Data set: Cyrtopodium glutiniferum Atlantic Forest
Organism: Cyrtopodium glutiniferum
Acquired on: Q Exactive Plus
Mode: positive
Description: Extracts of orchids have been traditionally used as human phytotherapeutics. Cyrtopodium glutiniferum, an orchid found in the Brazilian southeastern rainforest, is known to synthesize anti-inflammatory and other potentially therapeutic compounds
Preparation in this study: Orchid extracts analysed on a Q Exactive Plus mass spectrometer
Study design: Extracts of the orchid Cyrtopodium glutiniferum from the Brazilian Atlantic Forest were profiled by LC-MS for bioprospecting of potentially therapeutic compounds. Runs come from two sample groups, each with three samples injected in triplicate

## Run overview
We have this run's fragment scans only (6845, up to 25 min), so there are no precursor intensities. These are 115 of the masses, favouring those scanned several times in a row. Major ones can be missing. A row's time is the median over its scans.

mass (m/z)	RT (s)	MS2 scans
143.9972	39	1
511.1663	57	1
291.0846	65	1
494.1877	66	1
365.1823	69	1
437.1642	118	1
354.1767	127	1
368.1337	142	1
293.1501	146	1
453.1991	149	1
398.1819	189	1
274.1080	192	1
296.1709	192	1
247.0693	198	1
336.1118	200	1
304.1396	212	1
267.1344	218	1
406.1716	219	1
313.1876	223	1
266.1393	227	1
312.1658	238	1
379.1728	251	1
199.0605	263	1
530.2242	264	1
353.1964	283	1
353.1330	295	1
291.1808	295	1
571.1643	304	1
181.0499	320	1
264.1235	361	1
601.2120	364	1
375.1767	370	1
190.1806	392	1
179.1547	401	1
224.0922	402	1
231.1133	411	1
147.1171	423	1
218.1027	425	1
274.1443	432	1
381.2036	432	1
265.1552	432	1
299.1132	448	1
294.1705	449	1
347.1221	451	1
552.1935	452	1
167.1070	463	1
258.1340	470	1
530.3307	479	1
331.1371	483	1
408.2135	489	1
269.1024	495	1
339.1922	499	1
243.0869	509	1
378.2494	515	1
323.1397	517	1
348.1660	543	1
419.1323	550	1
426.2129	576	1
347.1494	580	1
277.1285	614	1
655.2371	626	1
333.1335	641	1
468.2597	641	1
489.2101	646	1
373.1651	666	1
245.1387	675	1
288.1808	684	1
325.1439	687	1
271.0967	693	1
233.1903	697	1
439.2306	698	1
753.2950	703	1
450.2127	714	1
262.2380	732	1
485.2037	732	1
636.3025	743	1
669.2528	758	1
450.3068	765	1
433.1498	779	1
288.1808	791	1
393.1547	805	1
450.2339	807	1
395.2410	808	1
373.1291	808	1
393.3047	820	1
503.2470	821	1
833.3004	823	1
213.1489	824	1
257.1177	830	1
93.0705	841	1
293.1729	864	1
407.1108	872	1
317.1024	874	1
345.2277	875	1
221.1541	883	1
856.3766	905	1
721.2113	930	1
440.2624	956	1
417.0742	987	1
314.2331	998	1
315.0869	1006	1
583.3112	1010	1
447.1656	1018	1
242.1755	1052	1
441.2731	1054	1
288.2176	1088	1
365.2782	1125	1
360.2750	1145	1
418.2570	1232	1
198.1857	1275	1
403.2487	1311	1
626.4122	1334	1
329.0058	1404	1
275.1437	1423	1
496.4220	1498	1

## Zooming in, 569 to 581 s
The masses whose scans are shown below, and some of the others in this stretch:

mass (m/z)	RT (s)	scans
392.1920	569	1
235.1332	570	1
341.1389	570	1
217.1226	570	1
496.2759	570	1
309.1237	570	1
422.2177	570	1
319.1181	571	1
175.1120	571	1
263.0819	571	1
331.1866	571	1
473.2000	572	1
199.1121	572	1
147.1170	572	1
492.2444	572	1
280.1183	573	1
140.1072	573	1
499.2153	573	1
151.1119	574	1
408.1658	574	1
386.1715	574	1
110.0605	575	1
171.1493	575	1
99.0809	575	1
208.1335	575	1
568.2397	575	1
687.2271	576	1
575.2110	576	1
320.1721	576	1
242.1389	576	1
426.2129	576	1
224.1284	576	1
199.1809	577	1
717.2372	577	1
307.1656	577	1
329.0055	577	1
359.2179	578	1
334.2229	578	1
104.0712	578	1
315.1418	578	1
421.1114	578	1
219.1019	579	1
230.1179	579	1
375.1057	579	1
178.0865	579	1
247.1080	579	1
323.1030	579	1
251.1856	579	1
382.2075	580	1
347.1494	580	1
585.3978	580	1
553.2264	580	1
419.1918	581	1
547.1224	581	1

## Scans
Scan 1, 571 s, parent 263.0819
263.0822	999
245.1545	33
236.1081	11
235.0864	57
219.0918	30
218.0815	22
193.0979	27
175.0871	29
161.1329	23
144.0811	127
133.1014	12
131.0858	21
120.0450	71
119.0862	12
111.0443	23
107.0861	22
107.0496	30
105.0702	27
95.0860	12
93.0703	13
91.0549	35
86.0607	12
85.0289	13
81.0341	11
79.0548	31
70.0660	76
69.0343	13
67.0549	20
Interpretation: Ion formula probably C16H11N2O2+.

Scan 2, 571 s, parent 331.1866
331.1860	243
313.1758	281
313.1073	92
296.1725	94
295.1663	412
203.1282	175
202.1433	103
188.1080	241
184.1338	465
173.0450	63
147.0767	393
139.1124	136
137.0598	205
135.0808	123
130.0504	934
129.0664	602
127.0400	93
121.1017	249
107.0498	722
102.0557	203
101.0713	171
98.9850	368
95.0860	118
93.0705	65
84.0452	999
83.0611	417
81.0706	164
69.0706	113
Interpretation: C15H27N2O6+; most likely C15H26N2O6 as [M+H]+. No structure assigned.
Peak assignments: 69.0706: C5H9+ | 81.0706: C6H9+ | 83.0611: C4H7N2+ | 84.0452: C4H6NO+ | 93.0705: C7H9+ | 95.0860: C7H11+ | 101.0713: C4H9N2O+ | 102.0557: C4H8NO2+ | 107.0498: C7H7O+ | 121.1017: C9H13+ | 127.0400: C6H7O3+ | 129.0664: C5H9N2O2+ | 130.0504: C5H8NO3+ | 135.0808: C9H11O+ | 137.0598: C8H9O2+ | 139.1124: C9H15O+ | 147.0767: C5H11N2O3+ | 173.0450: C7H9O5+ | 184.1338: C10H18NO2+ | 188.1080: C12H14NO+ | 203.1282: C10H19O4+ | 295.1663: C15H23N2O4+ (loss of 2 H2O) | 331.1860: precursor
Ranked candidates for C15H26N2O6 [M+H]+: NC(=O)CCC(NC(=O)CCCCCCCCC(=O)O)C(=O)O (in silico) 0.12 | something else 0.88

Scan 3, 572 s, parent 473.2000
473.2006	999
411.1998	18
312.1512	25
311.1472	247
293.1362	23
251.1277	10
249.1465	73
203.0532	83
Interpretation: C20H34NaO11+; most likely C20H34O11 as [M+Na]+. No structure assigned.
Peak assignments: 203.0532: C6H12NaO6+ | 249.1465: C13H22NaO3+ | 311.1472: C14H24NaO6+ | 411.1998: C19H32NaO8+ (loss of CH2O3) | 473.2006: precursor

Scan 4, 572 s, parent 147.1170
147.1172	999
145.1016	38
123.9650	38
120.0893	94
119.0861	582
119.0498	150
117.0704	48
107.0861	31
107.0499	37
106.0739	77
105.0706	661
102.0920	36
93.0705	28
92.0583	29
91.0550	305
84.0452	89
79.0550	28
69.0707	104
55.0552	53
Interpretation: The ion is C11H15+.
Peak assignments: 55.0552: C4H7+ (loss of C7H8) | 69.0707: C5H9+ (loss of C6H6) | 79.0550: C6H7+ (loss of C5H8) | 91.0550: C7H7+ (loss of C4H8) | 93.0705: C7H9+ (loss of C4H6) | 105.0706: C8H9+ (loss of C3H6) | 107.0861: C8H11+ (loss of C3H4) | 117.0704: C9H9+ (loss of C2H6) | 119.0861: C9H11+ (loss of C2H4) | 147.1172: precursor

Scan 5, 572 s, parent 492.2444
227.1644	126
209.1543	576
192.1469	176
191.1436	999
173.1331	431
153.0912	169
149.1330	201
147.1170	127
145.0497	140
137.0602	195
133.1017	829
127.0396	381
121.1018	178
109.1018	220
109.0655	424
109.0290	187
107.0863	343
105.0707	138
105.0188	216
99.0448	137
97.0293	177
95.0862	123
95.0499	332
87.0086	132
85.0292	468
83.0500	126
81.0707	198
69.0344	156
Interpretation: C22H38NO11+; most likely C22H34O11 as [M+NH4]+. No structure assigned.
Peak assignments: 69.0344: C4H5O+ | 81.0707: C6H9+ | 83.0500: C5H7O+ | 85.0292: C4H5O2+ | 87.0086: C3H3O3+ | 95.0499: C6H7O+ | 95.0862: C7H11+ | 97.0293: C5H5O2+ | 99.0448: C5H7O2+ | 105.0188: C3H5O4+ | 105.0707: C8H9+ | 107.0863: C8H11+ | 109.0290: C6H5O2+ | 109.0655: C7H9O+ | 109.1018: C8H13+ | 121.1018: C9H13+ | 127.0396: C6H7O3+ | 133.1017: C10H13+ | 137.0602: C8H9O2+ | 145.0497: C6H9O4+ | 147.1170: C11H15+ | 149.1330: C11H17+ | 153.0912: C9H13O2+ | 173.1331: C13H17+ | 191.1436: C13H19O+ | 209.1543: C13H21O2+ | 227.1644: C13H23O3+

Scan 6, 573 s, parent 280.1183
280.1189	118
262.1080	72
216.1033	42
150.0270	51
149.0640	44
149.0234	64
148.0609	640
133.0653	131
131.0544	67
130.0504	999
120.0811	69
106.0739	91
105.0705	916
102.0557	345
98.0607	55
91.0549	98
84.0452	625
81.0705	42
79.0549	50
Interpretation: Level 2: C14H17NO5 | [M+H]+ | O=C(O)CCC(NC(=O)CCc1ccccc1)C(=O)O.
Peak assignments: 79.0549: C6H7+ (piece *c1ccccc1) | 84.0452: C4H6NO+ | 91.0549: C7H7+ benzyl/tropylium | 102.0557: C4H8NO2+ | 105.0705: C8H9+ (piece *CCc1ccccc1) | 130.0504: C5H8NO3+ | 133.0653: C9H9O+ (piece *C(=O)CCc1ccccc1) | 148.0609: C5H10NO4+ (piece *NC(CCC(=O)O)C(=O)O) | 262.1080: C14H16NO4+ (loss of H2O) | 280.1189: precursor

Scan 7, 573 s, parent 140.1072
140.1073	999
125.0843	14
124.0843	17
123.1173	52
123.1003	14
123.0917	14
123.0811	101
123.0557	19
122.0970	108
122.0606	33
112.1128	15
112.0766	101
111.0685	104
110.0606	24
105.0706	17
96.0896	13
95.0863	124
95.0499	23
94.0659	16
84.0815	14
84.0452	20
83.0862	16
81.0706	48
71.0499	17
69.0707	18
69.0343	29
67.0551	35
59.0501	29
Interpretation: The ion is C8H14NO+.
Peak assignments: 59.0501: C3H7O+ (loss of C5H7N) | 67.0551: C5H7+ (loss of C3H7NO) | 69.0343: C4H5O+ (loss of C4H9N) | 69.0707: C5H9+ (loss of C3H5NO) | 71.0499: C4H7O+ (loss of C4H7N) | 81.0706: C6H9+ (loss of C2H5NO) | 83.0862: C6H11+ (loss of C2H3NO) | 84.0452: C4H6NO+ (loss of C4H8) | 84.0815: C5H10N+ (loss of C3H4O) | 94.0659: C6H8N+ (loss of C2H6O) | 95.0499: C6H7O+ (loss of C2H7N) | 95.0863: C7H11+ (loss of CH3NO) | 105.0706: C8H9+ (loss of H2O + NH3) | 110.0606: C6H8NO+ (loss of C2H6) | 112.0766: C6H10NO+ (loss of C2H4) | 112.1128: C7H14N+ (loss of CO) | 122.0970: C8H12N+ (loss of H2O) | 123.0811: C8H11O+ (loss of NH3) | 140.1073: precursor

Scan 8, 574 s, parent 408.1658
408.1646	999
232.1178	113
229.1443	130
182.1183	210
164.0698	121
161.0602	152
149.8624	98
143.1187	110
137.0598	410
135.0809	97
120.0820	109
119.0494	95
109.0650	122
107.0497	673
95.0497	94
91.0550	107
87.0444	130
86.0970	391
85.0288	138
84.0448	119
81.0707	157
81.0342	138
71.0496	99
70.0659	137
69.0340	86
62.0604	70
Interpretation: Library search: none. No formula scored well. By mass alone: 143.1187 C7H15N2O+, 135.0809 C9H11O+, 119.0494 C8H7O+, 109.0650 C7H9O+, 107.0497 C7H7O+, 95.0497 C6H7O+, 91.0550 C7H7+, 87.0444 C4H7O2+, 86.0970 C5H12N+, 85.0288 C4H5O2+, 84.0448 C4H6NO+, 81.0707 C6H9+, 81.0342 C5H5O+, 71.0496 C4H7O+, 70.0659 C4H8N+, 69.0340 C4H5O+, 62.0604 C2H8NO+. Often a marker: 91.0550 (benzyl or tropylium), 86.0970 (leucine or isoleucine immonium), 84.0448 (glutamate or glutamine fragment); isomers are possible.

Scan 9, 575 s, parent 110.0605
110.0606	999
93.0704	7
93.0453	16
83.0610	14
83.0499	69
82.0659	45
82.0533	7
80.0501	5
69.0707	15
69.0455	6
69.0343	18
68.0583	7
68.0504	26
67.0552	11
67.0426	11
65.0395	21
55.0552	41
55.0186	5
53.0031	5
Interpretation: The ion is C6H8NO+.
Peak assignments: 53.0031: C3HO+ (loss of C3H7N) | 55.0186: C3H3O+ (loss of C3H5N) | 55.0552: C4H7+ (loss of C2HNO) | 65.0395: C5H5+ (loss of CH3NO) | 67.0552: C5H7+ (loss of HNCO) | 68.0504: C4H6N+ (loss of C2H2O) | 69.0343: C4H5O+ (loss of C2H3N) | 80.0501: C5H6N+ (loss of CH2O) | 82.0659: C5H8N+ (loss of CO) | 83.0499: C5H7O+ (loss of HCN) | 110.0606: precursor

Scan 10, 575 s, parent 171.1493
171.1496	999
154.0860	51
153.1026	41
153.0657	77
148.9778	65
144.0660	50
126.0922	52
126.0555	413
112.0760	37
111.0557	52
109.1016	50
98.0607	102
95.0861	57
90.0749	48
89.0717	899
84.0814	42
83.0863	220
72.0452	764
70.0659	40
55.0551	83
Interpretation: C9H19N2O+; most likely C9H18N2O as [M+H]+. No structure assigned.
Peak assignments: 55.0551: C4H7+ | 70.0659: C4H8N+ | 72.0452: C3H6NO+ (loss of C6H13N) | 83.0863: C6H11+ (loss of C3H8N2O) | 84.0814: C5H10N+ (loss of C4H9NO) | 89.0717: C3H9N2O+ (loss of C6H10) | 95.0861: C7H11+ (loss of C2H8N2O) | 98.0607: C5H8NO+ (loss of C4H11N) | 109.1016: C8H13+ (loss of CH6N2O) | 112.0760: C6H10NO+ (loss of C3H9N) | 126.0922: C7H12NO+ (loss of C2H7N) | 171.1496: precursor
Ranked candidates for C9H18N2O [M+H]+: 3-Cyclohexyl-1,1-dimethylurea, CN(C)C(=O)NC1CCCCC1 0.20 | something else 0.80

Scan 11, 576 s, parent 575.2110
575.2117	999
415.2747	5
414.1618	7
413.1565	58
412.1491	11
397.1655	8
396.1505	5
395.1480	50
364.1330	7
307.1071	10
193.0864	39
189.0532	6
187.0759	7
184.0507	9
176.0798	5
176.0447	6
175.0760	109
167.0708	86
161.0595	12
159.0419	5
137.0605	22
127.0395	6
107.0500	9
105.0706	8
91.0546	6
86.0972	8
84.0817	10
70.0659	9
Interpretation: C27H36NaO12+; most likely C27H36O12 as [M+Na]+. No structure assigned.
Peak assignments: 91.0546: C7H7+ | 105.0706: C8H9+ | 107.0500: C7H7O+ | 127.0395: C6H7O3+ | 137.0605: C8H9O2+ | 159.0419: C8H8NaO2+ | 167.0708: C9H11O3+ | 175.0760: C11H11O2+ | 187.0759: C12H11O2+ | 189.0532: C9H10NaO3+ | 193.0864: C11H13O3+ | 395.1480: C21H24NaO6+ | 575.2117: precursor

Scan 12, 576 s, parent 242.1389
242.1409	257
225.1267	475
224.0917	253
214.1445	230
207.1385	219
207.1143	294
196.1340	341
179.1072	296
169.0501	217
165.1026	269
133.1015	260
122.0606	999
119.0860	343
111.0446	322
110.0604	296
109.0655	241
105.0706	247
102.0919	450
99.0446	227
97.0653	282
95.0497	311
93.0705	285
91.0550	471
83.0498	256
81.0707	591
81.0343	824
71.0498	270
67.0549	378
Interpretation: The ion is C12H20NO4+.
Peak assignments: 67.0549: C5H7+ | 71.0498: C4H7O+ | 81.0343: C5H5O+ | 81.0707: C6H9+ | 83.0498: C5H7O+ | 91.0550: C7H7+ | 93.0705: C7H9+ | 95.0497: C6H7O+ | 97.0653: C6H9O+ | 99.0446: C5H7O2+ | 105.0706: C8H9+ | 109.0655: C7H9O+ | 111.0446: C6H7O2+ | 119.0860: C9H11+ | 133.1015: C10H13+ | 169.0501: C8H9O4+ (loss of C4H11N) | 179.1072: C11H15O2+ (loss of CH5NO2) | 196.1340: C11H18NO2+ (loss of CH2O2) | 214.1445: C11H20NO3+ (loss of CO) | 242.1409: precursor

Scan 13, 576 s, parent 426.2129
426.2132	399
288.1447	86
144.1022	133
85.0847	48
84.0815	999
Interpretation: C21H32NO8+; most likely C21H31NO8 as [M+H]+. No structure assigned.
Peak assignments: 84.0815: C5H10N+ | 144.1022: C7H14NO2+ | 288.1447: C13H22NO6+ | 426.2132: precursor

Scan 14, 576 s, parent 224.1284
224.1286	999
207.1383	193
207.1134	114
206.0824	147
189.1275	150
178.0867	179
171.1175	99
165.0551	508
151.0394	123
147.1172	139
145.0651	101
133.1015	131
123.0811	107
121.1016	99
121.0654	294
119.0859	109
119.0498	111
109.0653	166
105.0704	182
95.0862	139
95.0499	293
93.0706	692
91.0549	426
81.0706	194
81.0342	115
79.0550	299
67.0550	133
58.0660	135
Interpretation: The ion is C12H18NO3+.
Peak assignments: 58.0660: C3H8N+ | 67.0550: C5H7+ | 79.0550: C6H7+ | 81.0342: C5H5O+ | 81.0706: C6H9+ | 91.0549: C7H7+ | 93.0706: C7H9+ | 95.0499: C6H7O+ | 95.0862: C7H11+ | 105.0704: C8H9+ | 109.0653: C7H9O+ | 119.0498: C8H7O+ | 119.0859: C9H11+ | 121.0654: C8H9O+ | 121.1016: C9H13+ | 123.0811: C8H11O+ | 133.1015: C10H13+ (loss of C2H5NO3) | 145.0651: C10H9O+ | 147.1172: C11H15+ (loss of CH3NO3) | 151.0394: C8H7O3+ (loss of C4H11N) | 165.0551: C9H9O3+ (loss of C3H9N) | 178.0867: C10H12NO2+ (loss of C2H6O) | 224.1286: precursor

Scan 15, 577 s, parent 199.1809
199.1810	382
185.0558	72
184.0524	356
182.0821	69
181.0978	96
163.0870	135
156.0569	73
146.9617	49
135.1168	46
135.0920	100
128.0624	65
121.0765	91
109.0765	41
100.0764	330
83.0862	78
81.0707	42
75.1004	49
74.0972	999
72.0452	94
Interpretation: C11H23N2O+; most likely C11H22N2O as [M+H]+. No structure assigned.
Peak assignments: 72.0452: C3H6NO+ | 74.0972: C4H12N+ | 81.0707: C6H9+ | 83.0862: C6H11+ | 100.0764: C5H10NO+ (loss of C6H13N) | 109.0765: C6H9N2+ | 135.1168: C10H15+ | 199.1810: precursor
Ranked candidates for C11H22N2O [M+H]+: 3-cyclohexyl-1,1-diethylurea, CCN(CC)C(=O)NC1CCCCC1 0.16 | 3-(cyclopentylmethyl)-1,1-diethylurea, CCN(CC)C(=O)NCC1CCCC1 0.05 | something else 0.79

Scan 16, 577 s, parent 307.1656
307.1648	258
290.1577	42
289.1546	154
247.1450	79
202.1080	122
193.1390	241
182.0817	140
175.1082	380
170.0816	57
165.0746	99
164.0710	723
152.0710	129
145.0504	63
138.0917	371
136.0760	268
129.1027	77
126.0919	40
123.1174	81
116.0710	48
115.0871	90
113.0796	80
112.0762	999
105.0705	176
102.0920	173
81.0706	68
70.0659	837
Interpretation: C16H23N2O4+; most likely C16H22N2O4 as [M+H]+. No structure assigned.
Peak assignments: 70.0659: C4H8N+ | 81.0706: C6H9+ | 102.0920: C5H12NO+ | 105.0705: C8H9+ | 112.0762: C6H10NO+ | 115.0871: C5H11N2O+ | 116.0710: C5H10NO2+ | 123.1174: C9H15+ | 126.0919: C7H12NO+ | 129.1027: C6H13N2O+ | 136.0760: C8H10NO+ | 138.0917: C8H12NO+ | 145.0504: C6H9O4+ | 152.0710: C8H10NO2+ | 164.0710: C9H10NO2+ | 170.0816: C8H12NO3+ | 175.1082: C7H15N2O3+ | 182.0817: C9H12NO3+ | 202.1080: C9H16NO4+ | 247.1450: C14H19N2O2+ (loss of C2H4O2) | 307.1648: precursor
Ranked candidates for C16H22N2O4 [M+H]+: CC(=O)NCCCC(NC(=O)CCc1ccccc1)C(=O)O (in silico) 0.15 | something else 0.85

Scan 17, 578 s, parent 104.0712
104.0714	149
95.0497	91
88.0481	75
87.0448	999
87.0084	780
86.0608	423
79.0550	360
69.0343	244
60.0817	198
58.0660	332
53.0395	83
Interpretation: C4H10NO2+; most likely C4H9NO2 as [M+H]+. No structure assigned.
Peak assignments: 58.0660: C3H8N+ (loss of CH2O2) | 60.0817: C3H10N+ (loss of CO2) | 69.0343: C4H5O+ (loss of H2O + NH3) | 86.0608: C4H8NO+ (loss of H2O) | 87.0448: C4H7O2+ (loss of NH3) | 104.0714: precursor
Ranked candidates for C4H9NO2 [M+H]+: gamma-Aminobutyric acid, NCCCC(=O)O 0.16 | something else 0.84

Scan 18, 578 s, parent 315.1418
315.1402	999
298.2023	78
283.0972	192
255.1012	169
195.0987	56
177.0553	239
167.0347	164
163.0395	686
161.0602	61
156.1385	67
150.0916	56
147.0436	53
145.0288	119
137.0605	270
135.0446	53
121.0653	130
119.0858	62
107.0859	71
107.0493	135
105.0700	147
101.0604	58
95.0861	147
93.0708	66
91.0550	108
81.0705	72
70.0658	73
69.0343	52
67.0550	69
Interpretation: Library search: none. No formula scored well. By mass alone: 150.0916 C9H12NO+, 137.0605 C8H9O2+, 121.0653 C8H9O+, 119.0858 C9H11+, 107.0859 C8H11+, 107.0493 C7H7O+, 105.0700 C8H9+, 101.0604 C5H9O2+, 95.0861 C7H11+, 93.0708 C7H9+, 91.0550 C7H7+, 81.0705 C6H9+, 70.0658 C4H8N+, 69.0343 C4H5O+, 67.0550 C5H7+. Often a marker: 91.0550 (benzyl or tropylium); isomers are possible.

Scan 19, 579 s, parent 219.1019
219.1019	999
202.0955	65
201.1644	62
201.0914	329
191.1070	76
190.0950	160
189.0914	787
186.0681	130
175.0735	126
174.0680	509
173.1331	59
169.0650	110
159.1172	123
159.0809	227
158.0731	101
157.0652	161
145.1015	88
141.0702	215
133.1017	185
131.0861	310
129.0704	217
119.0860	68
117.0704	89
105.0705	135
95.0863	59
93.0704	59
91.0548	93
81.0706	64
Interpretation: The ion is C13H15O3+.
Peak assignments: 81.0706: C6H9+ | 91.0548: C7H7+ | 93.0704: C7H9+ | 95.0863: C7H11+ | 105.0705: C8H9+ | 117.0704: C9H9+ | 119.0860: C9H11+ | 129.0704: C10H9+ (loss of C3H6O3) | 131.0861: C10H11+ (loss of C3H4O3) | 133.1017: C10H13+ (loss of C3H2O3) | 141.0702: C11H9+ (loss of C2H6O3) | 145.1015: C11H13+ (loss of C2H2O3) | 157.0652: C11H9O+ (loss of C2H6O2) | 158.0731: C11H10O+• | 159.0809: C11H11O+ (loss of C2H4O2) | 169.0650: C12H9O+ | 174.0680: C11H10O2+• | 186.0681: C12H10O2+• | 189.0914: C12H13O2+ (loss of CH2O) | 191.1070: C12H15O2+ (loss of CO) | 201.0914: C13H13O2+ (loss of H2O) | 219.1019: precursor

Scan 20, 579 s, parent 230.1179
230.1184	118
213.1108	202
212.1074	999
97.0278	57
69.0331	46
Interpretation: The ion is C14H16NO2+. This ion alone may not settle the call.
Peak assignments: 69.0331: C4H5O+ | 212.1074: C14H14NO+ (loss of H2O) | 230.1184: precursor

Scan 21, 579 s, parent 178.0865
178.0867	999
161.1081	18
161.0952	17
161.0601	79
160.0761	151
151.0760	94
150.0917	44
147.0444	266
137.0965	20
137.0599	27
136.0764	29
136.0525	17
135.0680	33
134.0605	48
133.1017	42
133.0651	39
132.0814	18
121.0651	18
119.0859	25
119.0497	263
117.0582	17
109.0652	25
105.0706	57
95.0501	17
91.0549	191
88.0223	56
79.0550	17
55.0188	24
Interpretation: The ion is C10H12NO2+.
Peak assignments: 55.0188: C3H3O+ | 79.0550: C6H7+ (loss of C4H5NO2) | 91.0549: C7H7+ (loss of C3H5NO2) | 95.0501: C6H7O+ (loss of C4H5NO) | 105.0706: C8H9+ (loss of C2H3NO2) | 109.0652: C7H9O+ (loss of C3H3NO) | 119.0497: C8H7O+ (loss of C2H5NO) | 119.0859: C9H11+ (loss of CHNO2) | 121.0651: C8H9O+ (loss of C2H3NO) | 132.0814: C9H10N+ (loss of CH2O2) | 133.0651: C9H9O+ (loss of CH3NO) | 134.0605: C8H8NO+ (loss of C2H4O) | 135.0680: C8H9NO+• | 136.0764: C8H10NO+ (loss of C2H2O) | 137.0599: C8H9O2+ (loss of C2H3N) | 147.0444: C9H7O2+ (loss of CH5N) | 150.0917: C9H12NO+ (loss of CO) | 151.0760: C9H11O2+ (loss of HCN) | 160.0761: C10H10NO+ (loss of H2O) | 161.0601: C10H9O2+ (loss of NH3) | 178.0867: precursor

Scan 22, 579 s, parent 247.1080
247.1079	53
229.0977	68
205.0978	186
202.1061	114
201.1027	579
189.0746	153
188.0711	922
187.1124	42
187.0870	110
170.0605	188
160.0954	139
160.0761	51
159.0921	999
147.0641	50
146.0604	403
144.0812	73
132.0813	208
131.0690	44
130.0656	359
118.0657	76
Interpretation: Neutral formula C13H14N2O3 ([M+H]+); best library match N-Acetyltryptophan, SMILES CC(=O)NC(Cc1c[nH]c2ccccc12)C(=O)O.
Peak assignments: 118.0657: C8H8N+ (piece *c1c[nH]c2ccccc12) | 130.0656: C9H8N+ indolylmethyl (quinolinium) | 132.0813: C9H10N+ (piece *Cc1c[nH]c2ccccc12) | 144.0812: C10H10N+ | 146.0604: C9H8NO+ | 159.0921: C10H11N2+ tryptophan immonium | 160.0761: C10H10NO+ (loss of C3H5NO2) | 170.0605: C11H8NO+ (loss of C2H7NO2) | 187.0870: C11H11N2O+ (loss of C2H4O2) | 188.0711: C11H10NO2+ (piece *C(Cc1c[nH]c2ccccc12)C(=O)O) | 201.1027: C12H13N2O+ (loss of CH2O2) | 205.0978: C11H13N2O2+ (loss of C2H2O) | 229.0977: C13H13N2O2+ (loss of H2O) | 247.1079: precursor

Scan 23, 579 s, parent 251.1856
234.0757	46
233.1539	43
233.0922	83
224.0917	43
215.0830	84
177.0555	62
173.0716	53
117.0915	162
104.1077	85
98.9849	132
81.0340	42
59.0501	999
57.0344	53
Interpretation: C12H27O5+; most likely C12H26O5 as [M+H]+. No structure assigned. Class: Organooxygen compounds.
Peak assignments: 57.0344: C3H5O+ | 59.0501: C3H7O+ | 81.0340: C5H5O+ | 117.0915: C6H13O2+
Ranked candidates for C12H26O5 [M+H]+: Tetrapropylene glycol, CC(O)COC(C)COC(C)COC(C)CO 0.48 | CC(O)COCC(C)OC(C)COCC(C)O 0.05 | 1-[2-[2-(2-hydroxypropoxy)propoxy]propoxy]propan-2-ol, CC(O)COCC(C)OCC(C)OCC(C)O 0.04 | CC(O)COC(C)COCC(C)OCC(C)O 0.04 | something else 0.39

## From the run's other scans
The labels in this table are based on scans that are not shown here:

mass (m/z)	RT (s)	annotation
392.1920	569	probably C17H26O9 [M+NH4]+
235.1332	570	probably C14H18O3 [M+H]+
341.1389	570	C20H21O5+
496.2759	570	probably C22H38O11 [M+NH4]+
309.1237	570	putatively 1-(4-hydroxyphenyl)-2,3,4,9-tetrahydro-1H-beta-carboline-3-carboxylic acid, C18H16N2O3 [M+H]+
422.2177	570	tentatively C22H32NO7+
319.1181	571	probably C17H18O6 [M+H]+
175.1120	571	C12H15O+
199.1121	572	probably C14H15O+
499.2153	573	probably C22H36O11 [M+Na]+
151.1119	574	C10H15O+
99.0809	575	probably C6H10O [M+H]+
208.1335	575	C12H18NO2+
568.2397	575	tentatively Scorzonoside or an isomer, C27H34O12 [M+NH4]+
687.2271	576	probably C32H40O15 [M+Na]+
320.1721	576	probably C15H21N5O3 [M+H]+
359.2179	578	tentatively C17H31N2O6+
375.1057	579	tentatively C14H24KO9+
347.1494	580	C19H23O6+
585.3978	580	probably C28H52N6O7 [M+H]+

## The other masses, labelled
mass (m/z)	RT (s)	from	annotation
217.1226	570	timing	probably [M+H-H2O]+ of the molecule that gives 235.1332 (C14H18O3)
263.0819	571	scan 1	tentatively C16H11N2O2+
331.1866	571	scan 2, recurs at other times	probably C15H26N2O6 [M+H]+ (perhaps background, or a peak's tail)
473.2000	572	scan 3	probably C20H34O11 [M+Na]+
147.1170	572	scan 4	C11H15+
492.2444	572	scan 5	probably C22H34O11 [M+NH4]+
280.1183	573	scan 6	putatively O=C(O)CCC(NC(=O)CCc1ccccc1)C(=O)O, C14H17NO5 [M+H]+
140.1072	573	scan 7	C8H14NO+
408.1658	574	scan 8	unassigned
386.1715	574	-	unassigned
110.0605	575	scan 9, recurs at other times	C6H8NO+ (perhaps background, or a peak's tail)
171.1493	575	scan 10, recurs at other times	probably C9H18N2O [M+H]+ (perhaps background, or a peak's tail)
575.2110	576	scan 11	probably C27H36O12 [M+Na]+
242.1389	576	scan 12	C12H20NO4+
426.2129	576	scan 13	probably C21H31NO8 [M+H]+
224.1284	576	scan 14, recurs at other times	C12H18NO3+ (perhaps background, or a peak's tail)
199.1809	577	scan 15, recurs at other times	probably C11H22N2O [M+H]+ (perhaps background, or a peak's tail)
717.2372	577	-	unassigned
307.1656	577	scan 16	probably C16H22N2O4 [M+H]+
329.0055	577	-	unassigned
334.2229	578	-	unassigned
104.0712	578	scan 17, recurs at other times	probably C4H9NO2 [M+H]+ (perhaps background, or a peak's tail)
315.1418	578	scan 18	unassigned
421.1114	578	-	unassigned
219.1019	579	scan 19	C13H15O3+
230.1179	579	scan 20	probably C14H16NO2+
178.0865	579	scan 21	C10H12NO2+
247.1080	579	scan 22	putatively N-Acetyltryptophan, C13H14N2O3 [M+H]+
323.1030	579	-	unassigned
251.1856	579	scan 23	probably C12H26O5 [M+H]+
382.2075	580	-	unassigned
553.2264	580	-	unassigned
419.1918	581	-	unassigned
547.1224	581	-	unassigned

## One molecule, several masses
- At 570 s, 2 masses probably come from one molecule, C14H18O3: 235.1332 [M+H]+ and 217.1226 [M+H-H2O]+.